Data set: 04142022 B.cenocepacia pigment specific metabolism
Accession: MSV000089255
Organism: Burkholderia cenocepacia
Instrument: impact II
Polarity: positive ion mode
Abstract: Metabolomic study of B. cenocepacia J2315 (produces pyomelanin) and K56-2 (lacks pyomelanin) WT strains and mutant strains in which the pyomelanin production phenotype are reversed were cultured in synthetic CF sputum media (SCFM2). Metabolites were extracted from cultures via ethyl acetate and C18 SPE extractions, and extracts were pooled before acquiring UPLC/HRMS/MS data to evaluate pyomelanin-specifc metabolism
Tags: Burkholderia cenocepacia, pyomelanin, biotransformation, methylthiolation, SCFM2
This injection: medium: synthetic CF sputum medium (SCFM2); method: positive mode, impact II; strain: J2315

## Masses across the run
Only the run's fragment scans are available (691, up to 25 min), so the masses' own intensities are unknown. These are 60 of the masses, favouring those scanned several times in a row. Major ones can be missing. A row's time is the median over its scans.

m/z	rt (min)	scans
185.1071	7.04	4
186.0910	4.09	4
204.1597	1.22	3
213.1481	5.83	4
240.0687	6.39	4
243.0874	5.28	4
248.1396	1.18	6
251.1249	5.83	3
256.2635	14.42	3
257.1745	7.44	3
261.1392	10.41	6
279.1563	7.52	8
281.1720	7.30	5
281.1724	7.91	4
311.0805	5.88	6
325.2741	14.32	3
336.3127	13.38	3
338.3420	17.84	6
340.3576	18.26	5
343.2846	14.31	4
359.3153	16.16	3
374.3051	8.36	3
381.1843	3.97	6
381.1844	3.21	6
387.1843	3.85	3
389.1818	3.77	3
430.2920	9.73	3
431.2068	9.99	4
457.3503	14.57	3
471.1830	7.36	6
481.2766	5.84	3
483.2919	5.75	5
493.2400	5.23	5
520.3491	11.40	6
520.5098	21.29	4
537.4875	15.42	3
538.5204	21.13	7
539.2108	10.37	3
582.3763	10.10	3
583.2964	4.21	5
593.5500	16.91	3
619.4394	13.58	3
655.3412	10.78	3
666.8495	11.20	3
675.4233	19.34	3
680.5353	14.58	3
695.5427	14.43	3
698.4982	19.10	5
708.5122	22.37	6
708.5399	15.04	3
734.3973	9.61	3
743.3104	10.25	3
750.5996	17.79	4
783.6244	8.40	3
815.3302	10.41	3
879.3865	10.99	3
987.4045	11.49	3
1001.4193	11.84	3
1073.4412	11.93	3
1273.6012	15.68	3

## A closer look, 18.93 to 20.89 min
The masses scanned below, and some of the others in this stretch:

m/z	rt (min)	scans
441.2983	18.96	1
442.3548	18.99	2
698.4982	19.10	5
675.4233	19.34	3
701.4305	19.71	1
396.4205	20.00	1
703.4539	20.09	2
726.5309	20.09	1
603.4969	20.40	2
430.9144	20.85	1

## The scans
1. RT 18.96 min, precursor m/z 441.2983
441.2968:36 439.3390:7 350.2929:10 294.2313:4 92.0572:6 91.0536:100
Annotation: Tentative composition C26H42NaO4+. Another ion of the same compound would help confirm this. Estimated probability 0.58.
Peaks: 441.2968: C26H42NaO4+ precursor; 91.0536: C7H7+

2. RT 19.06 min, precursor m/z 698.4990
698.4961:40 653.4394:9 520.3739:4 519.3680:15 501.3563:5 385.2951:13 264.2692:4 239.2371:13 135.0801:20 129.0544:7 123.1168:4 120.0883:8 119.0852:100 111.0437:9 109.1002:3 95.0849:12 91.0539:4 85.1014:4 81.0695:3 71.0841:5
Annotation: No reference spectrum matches. Candidate ion formulas, none certain: C42H68NO7+ 0.39. By mass alone: 119.0852 C9H11+, 95.0849 C7H11+.

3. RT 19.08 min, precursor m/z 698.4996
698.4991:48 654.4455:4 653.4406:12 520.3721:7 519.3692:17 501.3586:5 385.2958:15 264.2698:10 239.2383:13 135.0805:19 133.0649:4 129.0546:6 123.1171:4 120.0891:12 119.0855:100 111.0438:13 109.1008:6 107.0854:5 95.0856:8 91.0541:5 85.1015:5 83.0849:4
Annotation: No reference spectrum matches. Candidate ion formulas, none certain: C42H68NO7+ 0.36. Precursor loses C2H7N to 653.4406. By mass alone: 119.0855 C9H11+, 109.1008 C8H13+, 107.0854 C8H11+, 95.0856 C7H11+, 91.0541 C7H7+, 85.1015 C6H13+.

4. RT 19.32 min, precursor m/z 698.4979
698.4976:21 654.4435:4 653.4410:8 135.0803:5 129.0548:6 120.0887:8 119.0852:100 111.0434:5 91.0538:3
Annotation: Tentative composition C42H68NO7+. This scan alone may not settle the call. Estimated probability 0.70.
Ranked candidates for C42H64O7 [M+NH4]+: CCCCCCCCCCCCCCCCCC(=O)OCC(O)C1OC(c2ccc(C)c(C)c2)OC2COC(c3ccc(C)c(C)c3)OC21 (0.21); not listed (0.79)
Peaks: 698.4976: C42H68NO7+ precursor; 653.4410: C40H61O7+ loss of C2H7N; 135.0803: C9H11O+; 129.0548: C6H9O3+; 119.0852: C9H11+; 111.0434: C6H7O2+

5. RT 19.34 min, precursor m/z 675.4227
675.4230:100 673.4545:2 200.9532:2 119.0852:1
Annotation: Tentative composition C40H60NaO7+. Another ion of the same compound would help confirm this.

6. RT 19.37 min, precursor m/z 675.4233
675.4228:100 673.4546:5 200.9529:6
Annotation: Tentative composition C40H60NaO7+. Another ion of the same compound would help confirm this.

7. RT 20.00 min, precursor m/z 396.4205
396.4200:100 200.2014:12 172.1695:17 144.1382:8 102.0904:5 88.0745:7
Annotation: Tentatively N-hexadecyldecanamide, CCCCCCCCCCCCCCCCNC(=O)CCCCCCCCC or a related isomer (C26H53NO, [M+H]+). Estimated probability 0.51.
Peaks: 396.4200: C26H54NO+ precursor; 200.2014: C12H26NO+; 172.1695: C10H22NO+; 144.1382: C8H18NO+; 102.0904: C5H12NO+; 88.0745: C4H10NO+

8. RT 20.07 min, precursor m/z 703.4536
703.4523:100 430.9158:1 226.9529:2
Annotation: Tentative composition C42H64NaO7+. Another ion of the same compound would help confirm this.

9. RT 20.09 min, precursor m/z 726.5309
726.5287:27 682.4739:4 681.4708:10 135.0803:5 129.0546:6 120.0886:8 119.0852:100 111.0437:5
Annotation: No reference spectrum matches. No formula scored well. Precursor loses C2H7N to 681.4708. By mass alone: 119.0852 C9H11+.

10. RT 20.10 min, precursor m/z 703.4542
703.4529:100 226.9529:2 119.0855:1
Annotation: Tentative composition C42H64NaO7+. Another ion of the same compound would help confirm this.

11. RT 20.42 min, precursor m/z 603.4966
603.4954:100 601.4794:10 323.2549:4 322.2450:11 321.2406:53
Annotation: Likely formula C36H68O5 ([M+Na]+, ion C36H68NaO5+). Estimated probability 0.86.
Ranked candidates for C36H68O5 [M+Na]+: 12-[(Z,12R)-12-hydroxyoctadec-9-enoyl]oxyoctadecanoic acid, CCCCCCC(O)CC=CCCCCCCCC(=O)OC(CCCCCC)CCCCCCCCCCC(=O)O (0.25); [(Z,12R)-12-hydroxyoctadec-9-enoyl] 12-hydroxyoctadecanoate, CCCCCCC(O)CC=CCCCCCCCC(=O)OC(=O)CCCCCCCCCCC(O)CCCCCC (0.07); not listed (0.68)

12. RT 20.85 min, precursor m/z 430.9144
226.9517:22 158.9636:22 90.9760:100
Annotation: Reads as salt cluster ion. Estimated probability 0.84.

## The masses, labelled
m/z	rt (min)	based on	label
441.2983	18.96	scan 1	tentatively C26H42NaO4+
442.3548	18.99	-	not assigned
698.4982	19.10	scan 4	tentatively C42H68NO7+
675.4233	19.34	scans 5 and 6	tentatively C40H60NaO7+
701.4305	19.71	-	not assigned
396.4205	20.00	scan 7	tentatively N-hexadecyldecanamide or an isomer, C26H53NO [M+H]+
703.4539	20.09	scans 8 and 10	tentatively C42H64NaO7+
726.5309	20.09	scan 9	not assigned
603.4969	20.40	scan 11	probably C36H68O5 [M+Na]+
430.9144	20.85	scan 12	probably a salt cluster ion